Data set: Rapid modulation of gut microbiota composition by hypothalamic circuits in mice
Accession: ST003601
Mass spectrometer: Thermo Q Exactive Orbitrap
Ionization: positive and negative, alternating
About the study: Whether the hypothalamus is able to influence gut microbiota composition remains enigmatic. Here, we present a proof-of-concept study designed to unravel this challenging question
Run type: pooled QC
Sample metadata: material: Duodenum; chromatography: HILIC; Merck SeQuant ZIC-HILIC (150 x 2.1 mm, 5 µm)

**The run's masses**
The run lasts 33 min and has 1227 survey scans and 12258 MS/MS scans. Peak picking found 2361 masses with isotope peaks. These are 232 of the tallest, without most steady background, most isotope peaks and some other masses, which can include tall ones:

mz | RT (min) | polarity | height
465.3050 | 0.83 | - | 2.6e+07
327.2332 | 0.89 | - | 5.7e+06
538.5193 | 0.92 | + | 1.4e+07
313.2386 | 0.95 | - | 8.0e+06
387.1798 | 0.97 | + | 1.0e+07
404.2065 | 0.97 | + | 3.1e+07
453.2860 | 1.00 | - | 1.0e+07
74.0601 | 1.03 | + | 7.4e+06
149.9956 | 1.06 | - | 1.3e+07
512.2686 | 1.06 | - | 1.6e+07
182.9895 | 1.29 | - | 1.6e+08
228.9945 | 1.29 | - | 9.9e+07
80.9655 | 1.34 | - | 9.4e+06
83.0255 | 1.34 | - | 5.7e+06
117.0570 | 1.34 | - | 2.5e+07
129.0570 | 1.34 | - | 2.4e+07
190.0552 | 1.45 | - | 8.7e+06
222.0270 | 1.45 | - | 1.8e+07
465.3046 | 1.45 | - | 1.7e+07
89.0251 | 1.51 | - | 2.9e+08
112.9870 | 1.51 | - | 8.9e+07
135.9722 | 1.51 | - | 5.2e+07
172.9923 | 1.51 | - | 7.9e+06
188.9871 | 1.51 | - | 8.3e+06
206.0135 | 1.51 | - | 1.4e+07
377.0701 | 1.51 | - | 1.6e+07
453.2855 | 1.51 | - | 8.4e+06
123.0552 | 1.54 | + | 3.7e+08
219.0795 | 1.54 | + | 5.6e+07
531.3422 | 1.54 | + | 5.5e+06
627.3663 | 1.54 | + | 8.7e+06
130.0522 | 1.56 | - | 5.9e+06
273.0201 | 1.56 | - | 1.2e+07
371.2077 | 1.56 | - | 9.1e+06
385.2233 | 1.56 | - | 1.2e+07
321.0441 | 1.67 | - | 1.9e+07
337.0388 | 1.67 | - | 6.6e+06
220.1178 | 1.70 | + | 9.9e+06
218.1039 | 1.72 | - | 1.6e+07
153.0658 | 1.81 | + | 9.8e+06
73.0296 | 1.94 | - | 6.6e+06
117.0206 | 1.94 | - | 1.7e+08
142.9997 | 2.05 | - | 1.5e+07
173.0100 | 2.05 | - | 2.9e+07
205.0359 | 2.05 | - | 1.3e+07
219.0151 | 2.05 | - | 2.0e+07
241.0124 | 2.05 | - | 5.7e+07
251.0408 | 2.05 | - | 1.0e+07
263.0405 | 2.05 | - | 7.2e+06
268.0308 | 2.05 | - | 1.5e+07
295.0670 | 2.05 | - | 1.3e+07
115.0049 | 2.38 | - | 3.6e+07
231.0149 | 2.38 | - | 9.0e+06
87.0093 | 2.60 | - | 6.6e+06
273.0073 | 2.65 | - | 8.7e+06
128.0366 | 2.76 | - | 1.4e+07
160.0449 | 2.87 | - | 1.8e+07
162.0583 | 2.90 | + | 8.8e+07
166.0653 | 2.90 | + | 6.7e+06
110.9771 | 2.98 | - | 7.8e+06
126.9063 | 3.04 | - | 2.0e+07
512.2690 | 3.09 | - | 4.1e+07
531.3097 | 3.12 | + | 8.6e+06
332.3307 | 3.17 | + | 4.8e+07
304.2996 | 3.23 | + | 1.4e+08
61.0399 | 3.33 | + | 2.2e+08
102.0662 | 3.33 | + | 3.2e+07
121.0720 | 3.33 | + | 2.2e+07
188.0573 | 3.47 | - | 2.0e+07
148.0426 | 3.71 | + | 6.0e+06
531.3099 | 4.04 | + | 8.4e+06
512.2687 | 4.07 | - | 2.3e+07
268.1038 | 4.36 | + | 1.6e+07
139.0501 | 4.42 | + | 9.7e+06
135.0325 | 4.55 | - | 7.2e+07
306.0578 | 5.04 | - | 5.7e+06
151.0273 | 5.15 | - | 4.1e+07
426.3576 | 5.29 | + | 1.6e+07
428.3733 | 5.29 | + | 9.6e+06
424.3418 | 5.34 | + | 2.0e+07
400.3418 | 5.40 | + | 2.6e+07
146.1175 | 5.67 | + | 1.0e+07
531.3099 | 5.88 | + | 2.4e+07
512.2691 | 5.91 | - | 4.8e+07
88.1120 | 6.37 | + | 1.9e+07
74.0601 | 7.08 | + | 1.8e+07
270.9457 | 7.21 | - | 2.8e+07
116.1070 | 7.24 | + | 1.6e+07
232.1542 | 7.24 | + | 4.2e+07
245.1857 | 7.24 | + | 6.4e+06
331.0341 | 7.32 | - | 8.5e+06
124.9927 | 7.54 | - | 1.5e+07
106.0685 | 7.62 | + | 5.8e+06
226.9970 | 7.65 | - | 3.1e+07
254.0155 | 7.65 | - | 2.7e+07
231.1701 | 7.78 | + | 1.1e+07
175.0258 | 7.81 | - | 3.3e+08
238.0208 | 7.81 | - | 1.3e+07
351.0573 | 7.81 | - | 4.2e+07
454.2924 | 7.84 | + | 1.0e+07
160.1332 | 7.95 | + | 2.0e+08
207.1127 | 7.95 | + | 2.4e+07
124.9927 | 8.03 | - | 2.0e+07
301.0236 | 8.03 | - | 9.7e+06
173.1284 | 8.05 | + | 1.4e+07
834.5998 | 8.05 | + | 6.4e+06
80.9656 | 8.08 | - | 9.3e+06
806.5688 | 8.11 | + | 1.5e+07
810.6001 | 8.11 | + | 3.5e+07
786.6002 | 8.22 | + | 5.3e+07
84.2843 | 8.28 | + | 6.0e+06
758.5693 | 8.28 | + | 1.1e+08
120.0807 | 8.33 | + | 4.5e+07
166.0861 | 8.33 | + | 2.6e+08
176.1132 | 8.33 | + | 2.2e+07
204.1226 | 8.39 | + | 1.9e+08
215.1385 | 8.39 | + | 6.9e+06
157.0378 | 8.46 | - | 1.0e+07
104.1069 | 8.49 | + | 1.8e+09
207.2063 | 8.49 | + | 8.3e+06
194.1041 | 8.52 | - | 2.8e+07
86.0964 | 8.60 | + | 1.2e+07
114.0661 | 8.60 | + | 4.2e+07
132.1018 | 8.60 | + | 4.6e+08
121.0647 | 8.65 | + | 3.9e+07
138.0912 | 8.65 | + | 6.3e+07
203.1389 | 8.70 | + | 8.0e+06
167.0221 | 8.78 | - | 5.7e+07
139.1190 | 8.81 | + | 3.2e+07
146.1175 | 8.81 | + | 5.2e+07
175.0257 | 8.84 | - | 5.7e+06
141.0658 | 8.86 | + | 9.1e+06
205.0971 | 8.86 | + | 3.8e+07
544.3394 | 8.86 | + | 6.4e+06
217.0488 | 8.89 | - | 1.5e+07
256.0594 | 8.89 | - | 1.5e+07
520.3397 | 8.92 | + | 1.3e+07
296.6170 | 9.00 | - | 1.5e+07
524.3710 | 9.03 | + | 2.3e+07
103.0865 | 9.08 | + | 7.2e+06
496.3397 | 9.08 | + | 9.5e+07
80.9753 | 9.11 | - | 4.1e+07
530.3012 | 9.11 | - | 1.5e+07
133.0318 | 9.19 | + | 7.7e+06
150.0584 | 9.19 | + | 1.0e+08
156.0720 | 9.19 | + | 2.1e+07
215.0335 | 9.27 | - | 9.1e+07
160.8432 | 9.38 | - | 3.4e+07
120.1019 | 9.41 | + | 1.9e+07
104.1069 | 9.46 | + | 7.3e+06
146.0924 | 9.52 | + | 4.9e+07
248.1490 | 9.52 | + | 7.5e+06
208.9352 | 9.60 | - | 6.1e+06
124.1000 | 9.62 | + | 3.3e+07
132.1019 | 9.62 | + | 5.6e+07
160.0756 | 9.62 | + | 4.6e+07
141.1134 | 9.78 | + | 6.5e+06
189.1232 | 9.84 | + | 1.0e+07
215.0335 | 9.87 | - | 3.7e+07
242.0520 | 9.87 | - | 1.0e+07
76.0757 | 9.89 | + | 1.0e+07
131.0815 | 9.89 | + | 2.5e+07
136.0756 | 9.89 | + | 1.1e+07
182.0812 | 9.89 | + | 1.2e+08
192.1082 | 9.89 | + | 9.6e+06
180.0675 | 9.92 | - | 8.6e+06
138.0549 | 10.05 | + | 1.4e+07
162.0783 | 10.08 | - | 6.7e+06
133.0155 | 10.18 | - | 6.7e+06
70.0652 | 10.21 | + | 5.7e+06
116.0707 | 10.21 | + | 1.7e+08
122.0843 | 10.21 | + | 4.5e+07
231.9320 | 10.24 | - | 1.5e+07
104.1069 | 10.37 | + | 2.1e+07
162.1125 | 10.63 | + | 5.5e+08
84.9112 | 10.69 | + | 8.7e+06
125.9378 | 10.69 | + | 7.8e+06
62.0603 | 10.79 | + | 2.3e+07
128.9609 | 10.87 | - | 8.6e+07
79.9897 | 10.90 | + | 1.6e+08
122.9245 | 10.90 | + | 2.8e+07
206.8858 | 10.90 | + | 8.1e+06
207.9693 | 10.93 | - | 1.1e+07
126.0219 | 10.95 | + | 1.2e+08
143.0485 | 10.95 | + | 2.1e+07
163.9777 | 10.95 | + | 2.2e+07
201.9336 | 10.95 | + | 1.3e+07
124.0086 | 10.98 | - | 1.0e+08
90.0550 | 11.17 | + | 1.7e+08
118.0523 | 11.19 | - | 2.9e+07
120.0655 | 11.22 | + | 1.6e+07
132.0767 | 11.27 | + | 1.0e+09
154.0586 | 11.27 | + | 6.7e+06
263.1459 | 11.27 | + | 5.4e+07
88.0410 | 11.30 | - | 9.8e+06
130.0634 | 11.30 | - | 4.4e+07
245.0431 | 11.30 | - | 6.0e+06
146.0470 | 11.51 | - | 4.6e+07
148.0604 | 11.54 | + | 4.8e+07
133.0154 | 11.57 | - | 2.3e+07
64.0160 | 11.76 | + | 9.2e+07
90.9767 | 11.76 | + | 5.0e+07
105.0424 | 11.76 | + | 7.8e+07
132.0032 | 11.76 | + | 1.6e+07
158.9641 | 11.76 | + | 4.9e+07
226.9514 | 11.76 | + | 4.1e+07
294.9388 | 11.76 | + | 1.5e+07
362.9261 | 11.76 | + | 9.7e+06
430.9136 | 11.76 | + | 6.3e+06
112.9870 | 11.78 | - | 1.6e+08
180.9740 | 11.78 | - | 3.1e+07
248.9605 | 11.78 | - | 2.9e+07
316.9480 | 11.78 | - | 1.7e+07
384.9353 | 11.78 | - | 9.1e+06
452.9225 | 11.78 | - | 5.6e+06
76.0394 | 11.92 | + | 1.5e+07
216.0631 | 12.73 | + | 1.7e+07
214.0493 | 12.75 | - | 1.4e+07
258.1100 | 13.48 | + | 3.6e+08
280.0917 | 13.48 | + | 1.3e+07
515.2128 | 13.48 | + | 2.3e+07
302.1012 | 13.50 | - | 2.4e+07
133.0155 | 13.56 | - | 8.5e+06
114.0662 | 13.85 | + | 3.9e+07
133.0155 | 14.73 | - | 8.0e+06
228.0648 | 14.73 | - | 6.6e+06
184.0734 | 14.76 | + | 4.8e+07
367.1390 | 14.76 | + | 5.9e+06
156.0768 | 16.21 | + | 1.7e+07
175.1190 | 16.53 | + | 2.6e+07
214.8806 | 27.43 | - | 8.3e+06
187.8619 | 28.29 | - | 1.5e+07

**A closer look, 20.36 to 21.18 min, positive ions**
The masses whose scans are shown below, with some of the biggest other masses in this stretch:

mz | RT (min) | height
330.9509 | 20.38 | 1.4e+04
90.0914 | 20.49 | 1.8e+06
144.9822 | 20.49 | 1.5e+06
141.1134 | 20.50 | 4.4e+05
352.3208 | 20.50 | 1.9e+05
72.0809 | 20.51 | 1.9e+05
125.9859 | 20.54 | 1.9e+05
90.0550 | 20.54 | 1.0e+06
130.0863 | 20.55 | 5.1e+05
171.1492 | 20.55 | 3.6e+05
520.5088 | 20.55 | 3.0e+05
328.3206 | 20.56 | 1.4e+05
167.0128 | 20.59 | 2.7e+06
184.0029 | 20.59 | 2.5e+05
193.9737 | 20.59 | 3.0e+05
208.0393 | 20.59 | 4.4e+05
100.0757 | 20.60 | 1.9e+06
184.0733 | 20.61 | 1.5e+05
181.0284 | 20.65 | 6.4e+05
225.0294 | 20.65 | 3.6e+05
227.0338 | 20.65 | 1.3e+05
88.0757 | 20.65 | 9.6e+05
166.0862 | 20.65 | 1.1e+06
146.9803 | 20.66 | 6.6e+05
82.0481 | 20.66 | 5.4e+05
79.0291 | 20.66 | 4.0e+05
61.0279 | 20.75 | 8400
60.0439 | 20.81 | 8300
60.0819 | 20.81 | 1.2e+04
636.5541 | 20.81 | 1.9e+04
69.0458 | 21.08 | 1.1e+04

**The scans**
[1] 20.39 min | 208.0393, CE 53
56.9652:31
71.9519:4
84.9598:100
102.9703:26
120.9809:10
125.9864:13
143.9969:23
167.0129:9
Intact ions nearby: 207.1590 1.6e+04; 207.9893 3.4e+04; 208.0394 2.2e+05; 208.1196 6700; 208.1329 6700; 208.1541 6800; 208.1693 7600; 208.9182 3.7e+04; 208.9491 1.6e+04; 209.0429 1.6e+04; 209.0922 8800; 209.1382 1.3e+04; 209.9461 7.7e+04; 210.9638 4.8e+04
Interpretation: Likely inorganic or metal-containing ion.

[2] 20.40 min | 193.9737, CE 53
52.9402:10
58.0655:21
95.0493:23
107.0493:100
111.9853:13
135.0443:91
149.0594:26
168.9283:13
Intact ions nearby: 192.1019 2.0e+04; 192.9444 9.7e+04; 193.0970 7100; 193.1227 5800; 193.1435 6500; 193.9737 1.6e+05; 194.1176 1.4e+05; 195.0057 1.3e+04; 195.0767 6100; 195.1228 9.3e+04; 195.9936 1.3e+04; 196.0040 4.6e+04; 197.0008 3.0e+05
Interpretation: No formula scored well. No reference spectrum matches.

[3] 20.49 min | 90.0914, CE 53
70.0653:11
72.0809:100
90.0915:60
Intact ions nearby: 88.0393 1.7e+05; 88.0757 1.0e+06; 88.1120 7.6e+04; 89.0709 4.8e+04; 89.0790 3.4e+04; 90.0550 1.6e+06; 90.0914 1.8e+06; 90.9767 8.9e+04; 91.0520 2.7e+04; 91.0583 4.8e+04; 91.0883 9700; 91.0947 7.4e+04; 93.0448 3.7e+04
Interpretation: [M+H]+ of C4H11NO, probably Dimethylethanolamine, CN(C)CCO.
Candidates for C4H11NO [M+H]+, with the chance of each: Dimethylethanolamine, CN(C)CCO: 0.77; other: 0.23
Peak assignments: 72.0809 C4H10N+; 90.0915 precursor

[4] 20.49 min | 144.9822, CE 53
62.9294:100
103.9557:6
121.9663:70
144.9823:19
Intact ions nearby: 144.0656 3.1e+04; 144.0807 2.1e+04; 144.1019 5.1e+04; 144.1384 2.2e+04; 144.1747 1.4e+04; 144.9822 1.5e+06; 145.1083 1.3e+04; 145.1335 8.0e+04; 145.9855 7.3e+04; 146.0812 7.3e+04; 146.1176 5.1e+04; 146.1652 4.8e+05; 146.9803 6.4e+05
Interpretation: Likely inorganic or metal-containing ion.

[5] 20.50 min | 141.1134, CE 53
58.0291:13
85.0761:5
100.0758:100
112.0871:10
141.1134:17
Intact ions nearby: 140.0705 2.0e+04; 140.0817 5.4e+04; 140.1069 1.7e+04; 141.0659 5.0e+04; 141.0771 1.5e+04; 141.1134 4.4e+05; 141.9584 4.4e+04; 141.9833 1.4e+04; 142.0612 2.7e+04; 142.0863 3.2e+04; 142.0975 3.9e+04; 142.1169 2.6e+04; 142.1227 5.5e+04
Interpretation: The ion is C6H13N4+.

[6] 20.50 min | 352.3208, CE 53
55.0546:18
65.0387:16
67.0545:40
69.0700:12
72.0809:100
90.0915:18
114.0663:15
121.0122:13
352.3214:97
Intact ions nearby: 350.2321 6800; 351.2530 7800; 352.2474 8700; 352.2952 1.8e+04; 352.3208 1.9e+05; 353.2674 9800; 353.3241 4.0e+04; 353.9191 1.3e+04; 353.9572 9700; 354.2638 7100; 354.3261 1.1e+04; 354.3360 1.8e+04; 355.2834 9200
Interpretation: Tentatively 2-(dimethylamino)ethyl (9Z,12Z)-octadeca-9,12-dienoate, CCCCCC=CCC=CCCCCCCCC(=O)OCCN(C)C or a related isomer (C22H41NO2, [M+H]+). Class: Fatty Acyls.
Peak assignments: 55.0546 C4H7+; 65.0387 C5H5+; 67.0545 C5H7+; 69.0700 C5H9+; 72.0809 C4H10N+; 90.0915 C4H12NO+; 352.3214 precursor

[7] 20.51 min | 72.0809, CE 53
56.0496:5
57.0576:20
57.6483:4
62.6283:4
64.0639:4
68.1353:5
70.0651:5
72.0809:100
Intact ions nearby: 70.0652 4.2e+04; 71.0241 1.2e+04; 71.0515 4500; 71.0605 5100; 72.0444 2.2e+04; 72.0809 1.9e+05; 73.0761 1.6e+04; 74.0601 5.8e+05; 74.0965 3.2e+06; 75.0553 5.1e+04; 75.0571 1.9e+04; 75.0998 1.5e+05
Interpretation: The ion is C4H10N+.
Peak assignments: 56.0496 C3H6N+; 72.0809 precursor

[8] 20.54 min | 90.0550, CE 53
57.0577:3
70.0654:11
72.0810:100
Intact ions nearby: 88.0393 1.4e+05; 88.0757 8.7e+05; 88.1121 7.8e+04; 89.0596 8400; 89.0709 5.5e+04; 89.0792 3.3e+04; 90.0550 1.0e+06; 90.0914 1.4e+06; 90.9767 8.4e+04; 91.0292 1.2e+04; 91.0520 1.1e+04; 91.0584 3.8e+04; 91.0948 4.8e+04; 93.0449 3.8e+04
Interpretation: The ion is C3H8NO2+. Some main peaks are unassigned, so the spectrum may be mixed. The spectrum may be mixed.

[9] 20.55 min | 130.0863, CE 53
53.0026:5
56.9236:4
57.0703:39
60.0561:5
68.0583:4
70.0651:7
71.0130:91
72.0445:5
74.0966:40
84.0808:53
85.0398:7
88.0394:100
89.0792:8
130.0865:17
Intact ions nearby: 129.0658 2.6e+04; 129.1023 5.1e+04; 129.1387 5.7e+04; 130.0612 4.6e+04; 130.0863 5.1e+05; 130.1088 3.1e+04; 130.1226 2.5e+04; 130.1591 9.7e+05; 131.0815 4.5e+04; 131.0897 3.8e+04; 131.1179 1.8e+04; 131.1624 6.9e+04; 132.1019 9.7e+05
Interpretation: Ion C6H12NO2+, likely [M+H]+ of C6H11NO2; structure open.
Candidates for C6H11NO2 [M+H]+, with the chance of each: CC(C)NC(=O)C=CO (in silico): 0.09; 3-propoxyprop-2-enamide, CCCOC=CC(N)=O: 0.03; 3-hydroxy-N-propylprop-2-enamide, CCCNC(=O)C=CO: 0.03; other: 0.85
Peak assignments: 53.0026 C3HO+; 57.0703 C4H9+; 70.0651 C4H8N+; 71.0130 C3H3O2+; 72.0445 C3H6NO+; 74.0966 C4H12N+; 84.0808 C5H10N+; 88.0394 C3H6NO2+; 130.0865 precursor

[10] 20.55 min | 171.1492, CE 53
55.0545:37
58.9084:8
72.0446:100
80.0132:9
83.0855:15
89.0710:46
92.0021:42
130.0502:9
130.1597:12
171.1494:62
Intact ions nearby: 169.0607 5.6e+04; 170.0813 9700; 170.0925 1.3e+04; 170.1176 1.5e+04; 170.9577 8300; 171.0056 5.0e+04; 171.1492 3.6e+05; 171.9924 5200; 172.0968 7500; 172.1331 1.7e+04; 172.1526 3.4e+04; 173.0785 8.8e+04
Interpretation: Tentatively 3-Cyclohexyl-1,1-dimethylurea, CN(C)C(=O)NC1CCCCC1 (C9H18N2O, [M+H]+).
Candidates for C9H18N2O [M+H]+, with the chance of each: 3-Cyclohexyl-1,1-dimethylurea, CN(C)C(=O)NC1CCCCC1: 0.58; N,N,4,4,6-pentamethyl-5,6-dihydro-1,3-oxazin-2-amine, CC1CC(C)(C)N=C(N(C)C)O1: 0.10; other: 0.32
Peak assignments: 55.0545 C4H7+; 72.0446 C3H6NO+; 83.0855 C6H11+; 89.0710 C3H9N2O+; 171.1494 precursor

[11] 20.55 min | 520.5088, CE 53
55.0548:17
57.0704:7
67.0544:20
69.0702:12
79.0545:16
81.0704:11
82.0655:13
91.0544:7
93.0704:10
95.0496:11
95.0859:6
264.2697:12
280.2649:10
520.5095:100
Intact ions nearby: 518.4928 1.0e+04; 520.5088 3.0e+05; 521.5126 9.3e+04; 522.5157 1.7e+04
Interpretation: The fragments point to ceramide: Cer 18:1;O2/16:0, C34H67NO3, [M+H-H2O]+.
Peak assignments: 55.0548 C4H7+; 57.0704 C4H9+; 67.0544 C5H7+; 69.0702 C5H9+; 79.0545 C6H7+; 81.0704 C6H9+; 82.0655 C5H8N+; 91.0544 C7H7+; 93.0704 C7H9+; 95.0496 C6H7O+; 95.0859 C7H11+; 264.2697 C18H34N+; 520.5095 precursor

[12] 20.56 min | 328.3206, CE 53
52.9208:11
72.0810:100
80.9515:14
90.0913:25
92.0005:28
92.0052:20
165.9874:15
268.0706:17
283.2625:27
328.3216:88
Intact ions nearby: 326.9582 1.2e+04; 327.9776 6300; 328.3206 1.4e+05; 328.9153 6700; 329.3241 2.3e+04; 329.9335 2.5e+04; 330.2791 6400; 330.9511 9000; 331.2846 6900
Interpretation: Ion C20H42NO2+, likely [M+H]+ of C20H41NO2; structure open. This scan alone may not settle the call.
Candidates for C20H41NO2 [M+H]+, with the chance of each: 2-(dimethylamino)ethyl hexadecanoate, CCCCCCCCCCCCCCCC(=O)OCCN(C)C: 0.15; 1-(dimethylamino)ethyl hexadecanoate, CCCCCCCCCCCCCCCC(=O)OC(C)N(C)C: 0.08; other: 0.77
Peak assignments: 72.0810 C4H10N+; 90.0913 C4H12NO+; 283.2625 C18H35O2+; 328.3216 precursor

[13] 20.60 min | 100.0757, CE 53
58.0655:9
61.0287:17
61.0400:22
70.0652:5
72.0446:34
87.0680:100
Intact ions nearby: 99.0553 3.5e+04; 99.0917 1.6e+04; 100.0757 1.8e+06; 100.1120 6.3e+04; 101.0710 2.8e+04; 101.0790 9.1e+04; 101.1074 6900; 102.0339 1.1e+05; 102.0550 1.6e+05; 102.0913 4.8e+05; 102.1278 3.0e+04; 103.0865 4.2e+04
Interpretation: The ion is C5H10NO+.
Peak assignments: 58.0655 C3H8N+; 70.0652 C4H8N+; 72.0446 C3H6NO+

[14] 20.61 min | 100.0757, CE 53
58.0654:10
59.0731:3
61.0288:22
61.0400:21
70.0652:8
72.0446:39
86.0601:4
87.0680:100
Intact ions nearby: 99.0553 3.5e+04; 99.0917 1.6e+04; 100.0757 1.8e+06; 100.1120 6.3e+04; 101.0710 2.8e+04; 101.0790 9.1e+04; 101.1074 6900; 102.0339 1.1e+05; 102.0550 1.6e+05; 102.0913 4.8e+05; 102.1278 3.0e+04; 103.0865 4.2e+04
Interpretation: The ion is C5H10NO+.
Peak assignments: 58.0654 C3H8N+; 70.0652 C4H8N+; 72.0446 C3H6NO+; 86.0601 C4H8NO+

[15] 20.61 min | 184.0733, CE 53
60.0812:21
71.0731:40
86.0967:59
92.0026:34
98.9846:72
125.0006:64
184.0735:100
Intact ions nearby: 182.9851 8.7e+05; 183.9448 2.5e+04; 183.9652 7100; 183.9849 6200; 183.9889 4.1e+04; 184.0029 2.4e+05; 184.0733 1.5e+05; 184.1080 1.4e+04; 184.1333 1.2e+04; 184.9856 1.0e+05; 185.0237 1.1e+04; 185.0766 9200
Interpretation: The ion is C5H15NO4P+.
Peak assignments: 60.0812 C3H10N+; 86.0967 C5H12N+; 98.9846 H4O4P+; 125.0006 C2H6O4P+; 184.0735 precursor

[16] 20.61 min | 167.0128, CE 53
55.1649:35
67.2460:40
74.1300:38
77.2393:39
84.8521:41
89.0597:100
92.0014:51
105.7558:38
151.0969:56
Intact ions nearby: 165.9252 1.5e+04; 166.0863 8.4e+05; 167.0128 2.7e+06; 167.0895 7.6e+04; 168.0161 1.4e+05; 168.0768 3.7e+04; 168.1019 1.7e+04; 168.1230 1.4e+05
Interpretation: Likely inorganic or metal-containing ion. This scan alone may not settle the call.

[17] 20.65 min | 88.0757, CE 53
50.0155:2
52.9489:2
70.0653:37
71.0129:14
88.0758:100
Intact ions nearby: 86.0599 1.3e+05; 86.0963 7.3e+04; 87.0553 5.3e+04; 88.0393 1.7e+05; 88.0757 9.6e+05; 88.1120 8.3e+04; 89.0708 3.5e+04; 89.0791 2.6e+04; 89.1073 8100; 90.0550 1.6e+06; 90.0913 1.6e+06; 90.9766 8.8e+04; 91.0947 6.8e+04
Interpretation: Ion C4H10NO+, likely [M+H]+ of C4H9NO; structure open.
Candidates for C4H9NO [M+H]+, with the chance of each: 2-(1-Aziridinyl)ethanol, OCCN1CC1: 0.26; 1-(methylamino)prop-2-en-1-ol, C=CC(O)NC: 0.03; (1-methylaziridin-2-yl)methanol, CN1CC1CO: 0.03; other: 0.68
Peak assignments: 70.0653 C4H8N+; 88.0758 precursor

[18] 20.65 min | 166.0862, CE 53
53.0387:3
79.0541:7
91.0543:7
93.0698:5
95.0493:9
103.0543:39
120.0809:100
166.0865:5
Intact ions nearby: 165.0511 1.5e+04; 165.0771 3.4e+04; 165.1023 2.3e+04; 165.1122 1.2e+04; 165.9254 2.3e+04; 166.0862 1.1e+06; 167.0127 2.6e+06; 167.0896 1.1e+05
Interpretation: Neutral formula C9H11NO2 ([M+H]+); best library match Phenylalanine, SMILES NC(Cc1ccccc1)C(=O)O. Isomers are not excluded.
Peak assignments: 53.0387 C4H5+; 79.0541 C6H7+ from *c1ccccc1; 91.0543 C7H7+ benzyl/tropylium; 93.0698 C7H9+ from *Cc1ccccc1; 95.0493 C6H7O+; 103.0543 C8H7+; 120.0809 C8H10N+ phenylalanine immonium; 166.0865 precursor

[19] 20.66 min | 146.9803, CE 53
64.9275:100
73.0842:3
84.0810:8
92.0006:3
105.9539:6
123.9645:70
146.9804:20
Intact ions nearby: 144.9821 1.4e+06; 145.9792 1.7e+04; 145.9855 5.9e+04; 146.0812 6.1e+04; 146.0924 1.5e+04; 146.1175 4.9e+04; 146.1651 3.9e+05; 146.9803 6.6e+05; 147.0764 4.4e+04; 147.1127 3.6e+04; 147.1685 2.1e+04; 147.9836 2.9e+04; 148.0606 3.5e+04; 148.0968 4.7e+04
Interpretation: Likely inorganic or metal-containing ion.

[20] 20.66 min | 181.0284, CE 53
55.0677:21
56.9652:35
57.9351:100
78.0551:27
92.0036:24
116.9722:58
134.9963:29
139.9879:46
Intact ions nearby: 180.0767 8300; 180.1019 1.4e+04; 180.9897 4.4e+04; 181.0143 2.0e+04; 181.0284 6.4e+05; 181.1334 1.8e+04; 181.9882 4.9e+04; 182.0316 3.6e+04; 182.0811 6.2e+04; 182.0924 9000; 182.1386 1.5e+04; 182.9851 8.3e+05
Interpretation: Likely inorganic or metal-containing ion.

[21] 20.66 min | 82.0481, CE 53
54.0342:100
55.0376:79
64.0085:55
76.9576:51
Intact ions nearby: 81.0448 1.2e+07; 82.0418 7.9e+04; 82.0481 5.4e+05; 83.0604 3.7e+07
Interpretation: The ion is C4H5N2+. What was isolated is the M+1 isotope of that ion.

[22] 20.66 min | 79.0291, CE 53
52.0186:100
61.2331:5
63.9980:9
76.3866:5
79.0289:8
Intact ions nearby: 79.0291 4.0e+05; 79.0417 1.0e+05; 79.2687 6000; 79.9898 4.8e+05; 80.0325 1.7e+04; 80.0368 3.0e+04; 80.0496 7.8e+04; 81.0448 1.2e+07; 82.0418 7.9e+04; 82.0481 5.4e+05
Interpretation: Ion C4H3N2+, likely [M+H]+ of C4H2N2; structure open.
Candidates for C4H2N2 [M+H]+, with the chance of each: fumaronitrile, N#CC=CC#N: 0.37; other: 0.63
Peak assignments: 52.0186 C3H2N+; 79.0289 precursor

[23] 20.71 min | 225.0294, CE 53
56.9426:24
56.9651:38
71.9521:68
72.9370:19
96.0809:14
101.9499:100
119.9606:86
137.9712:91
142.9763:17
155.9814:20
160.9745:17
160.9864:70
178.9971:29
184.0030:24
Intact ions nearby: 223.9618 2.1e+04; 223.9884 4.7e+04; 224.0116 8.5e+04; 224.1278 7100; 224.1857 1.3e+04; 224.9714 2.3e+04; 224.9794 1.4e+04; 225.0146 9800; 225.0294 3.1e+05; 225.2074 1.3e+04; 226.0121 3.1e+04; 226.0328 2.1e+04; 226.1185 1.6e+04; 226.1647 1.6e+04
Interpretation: Likely inorganic or metal-containing ion.

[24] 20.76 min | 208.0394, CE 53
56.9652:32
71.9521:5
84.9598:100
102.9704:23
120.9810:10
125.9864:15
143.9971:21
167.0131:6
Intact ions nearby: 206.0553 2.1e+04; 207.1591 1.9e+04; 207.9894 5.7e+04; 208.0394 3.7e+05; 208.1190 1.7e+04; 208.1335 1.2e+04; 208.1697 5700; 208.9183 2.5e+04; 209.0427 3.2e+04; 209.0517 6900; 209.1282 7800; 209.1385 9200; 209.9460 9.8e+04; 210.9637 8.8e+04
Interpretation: Likely inorganic or metal-containing ion.

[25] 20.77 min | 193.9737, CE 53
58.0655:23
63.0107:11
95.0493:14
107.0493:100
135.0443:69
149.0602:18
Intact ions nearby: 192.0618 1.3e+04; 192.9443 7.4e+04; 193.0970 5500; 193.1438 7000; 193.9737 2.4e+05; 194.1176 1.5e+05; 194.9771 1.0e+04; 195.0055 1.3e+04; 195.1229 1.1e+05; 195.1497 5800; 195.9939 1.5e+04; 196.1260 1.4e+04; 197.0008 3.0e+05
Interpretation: No formula scored well. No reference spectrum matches.

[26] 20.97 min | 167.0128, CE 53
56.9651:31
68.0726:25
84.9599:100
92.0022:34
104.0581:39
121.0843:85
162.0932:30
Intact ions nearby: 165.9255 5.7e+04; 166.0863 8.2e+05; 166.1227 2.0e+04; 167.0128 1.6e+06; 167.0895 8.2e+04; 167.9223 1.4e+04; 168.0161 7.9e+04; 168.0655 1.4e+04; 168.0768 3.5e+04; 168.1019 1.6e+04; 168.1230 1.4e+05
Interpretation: Likely inorganic or metal-containing ion. This scan alone may not settle the call.

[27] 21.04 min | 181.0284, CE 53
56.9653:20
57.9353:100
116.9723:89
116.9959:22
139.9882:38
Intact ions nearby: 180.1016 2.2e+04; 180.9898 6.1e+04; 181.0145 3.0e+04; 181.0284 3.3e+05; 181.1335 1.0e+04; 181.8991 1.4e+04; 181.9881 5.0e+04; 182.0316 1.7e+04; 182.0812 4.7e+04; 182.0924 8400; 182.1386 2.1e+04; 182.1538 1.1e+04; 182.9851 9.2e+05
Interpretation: Likely inorganic or metal-containing ion.

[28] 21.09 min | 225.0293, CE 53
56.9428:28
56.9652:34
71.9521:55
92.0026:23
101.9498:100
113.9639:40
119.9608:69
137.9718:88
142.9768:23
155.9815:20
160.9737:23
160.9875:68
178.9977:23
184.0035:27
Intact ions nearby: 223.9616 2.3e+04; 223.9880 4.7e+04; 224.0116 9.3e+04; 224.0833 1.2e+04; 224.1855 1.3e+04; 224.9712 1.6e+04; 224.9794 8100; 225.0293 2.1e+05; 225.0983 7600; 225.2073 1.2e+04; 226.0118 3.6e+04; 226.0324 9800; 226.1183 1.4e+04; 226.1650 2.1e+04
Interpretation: Likely inorganic or metal-containing ion.

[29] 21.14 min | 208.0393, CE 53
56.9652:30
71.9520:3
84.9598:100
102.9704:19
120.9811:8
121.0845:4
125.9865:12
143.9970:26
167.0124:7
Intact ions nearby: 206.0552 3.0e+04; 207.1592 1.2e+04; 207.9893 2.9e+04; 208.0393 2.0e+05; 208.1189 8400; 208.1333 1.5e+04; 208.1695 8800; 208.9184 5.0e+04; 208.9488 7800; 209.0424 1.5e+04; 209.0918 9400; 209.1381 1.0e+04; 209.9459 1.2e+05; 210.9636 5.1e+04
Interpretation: Likely inorganic or metal-containing ion.

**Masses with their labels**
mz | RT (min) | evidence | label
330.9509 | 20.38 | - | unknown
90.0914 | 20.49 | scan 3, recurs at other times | likely Dimethylethanolamine, C4H11NO [M+H]+ (perhaps background, or a peak's tail)
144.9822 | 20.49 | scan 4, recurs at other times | probably an inorganic or metal-containing ion (perhaps background, or a peak's tail)
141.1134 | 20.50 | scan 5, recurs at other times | probably C6H13N4+ (perhaps background, or a peak's tail)
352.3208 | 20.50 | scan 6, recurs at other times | tentatively 2-(dimethylamino)ethyl (9Z,12Z)-octadeca-9,12-dienoate or an isomer, C22H41NO2 [M+H]+ (perhaps background, or a peak's tail)
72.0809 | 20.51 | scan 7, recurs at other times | C4H10N+ (perhaps background, or a peak's tail)
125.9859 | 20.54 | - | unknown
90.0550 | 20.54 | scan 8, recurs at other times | probably C3H8NO2+ (the spectrum may be mixed) (perhaps background, or a peak's tail)
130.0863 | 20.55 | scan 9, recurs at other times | probably C6H11NO2 [M+H]+ (perhaps background, or a peak's tail)
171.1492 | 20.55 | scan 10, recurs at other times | tentatively 3-Cyclohexyl-1,1-dimethylurea, C9H18N2O [M+H]+ (perhaps background, or a peak's tail)
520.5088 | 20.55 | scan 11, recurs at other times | Cer 18:1;O2/16:0, C34H67NO3 [M+H-H2O]+ (perhaps background, or a peak's tail)
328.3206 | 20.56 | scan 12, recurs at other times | probably C20H41NO2 [M+H]+ (perhaps background, or a peak's tail)
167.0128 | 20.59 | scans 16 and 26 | probably an inorganic or metal-containing ion
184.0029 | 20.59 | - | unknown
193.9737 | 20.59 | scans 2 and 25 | unknown
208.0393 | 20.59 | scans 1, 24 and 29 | probably an inorganic or metal-containing ion
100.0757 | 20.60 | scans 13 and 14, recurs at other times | C5H10NO+ (perhaps background, or a peak's tail)
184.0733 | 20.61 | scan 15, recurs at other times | C5H15NO4P+ (perhaps background, or a peak's tail)
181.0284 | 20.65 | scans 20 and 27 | probably an inorganic or metal-containing ion
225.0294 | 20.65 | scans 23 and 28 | probably an inorganic or metal-containing ion
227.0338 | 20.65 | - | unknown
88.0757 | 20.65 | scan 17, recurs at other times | probably C4H9NO [M+H]+ (perhaps background, or a peak's tail)
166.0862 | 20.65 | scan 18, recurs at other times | putatively Phenylalanine, C9H11NO2 [M+H]+ (perhaps background, or a peak's tail)
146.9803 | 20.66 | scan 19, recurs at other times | probably an inorganic or metal-containing ion (perhaps background, or a peak's tail)
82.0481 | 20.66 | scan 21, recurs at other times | perhaps an isotope peak of C4H5N2+ (perhaps background, or a peak's tail)
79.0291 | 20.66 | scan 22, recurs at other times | probably C4H2N2 [M+H]+ (perhaps background, or a peak's tail)
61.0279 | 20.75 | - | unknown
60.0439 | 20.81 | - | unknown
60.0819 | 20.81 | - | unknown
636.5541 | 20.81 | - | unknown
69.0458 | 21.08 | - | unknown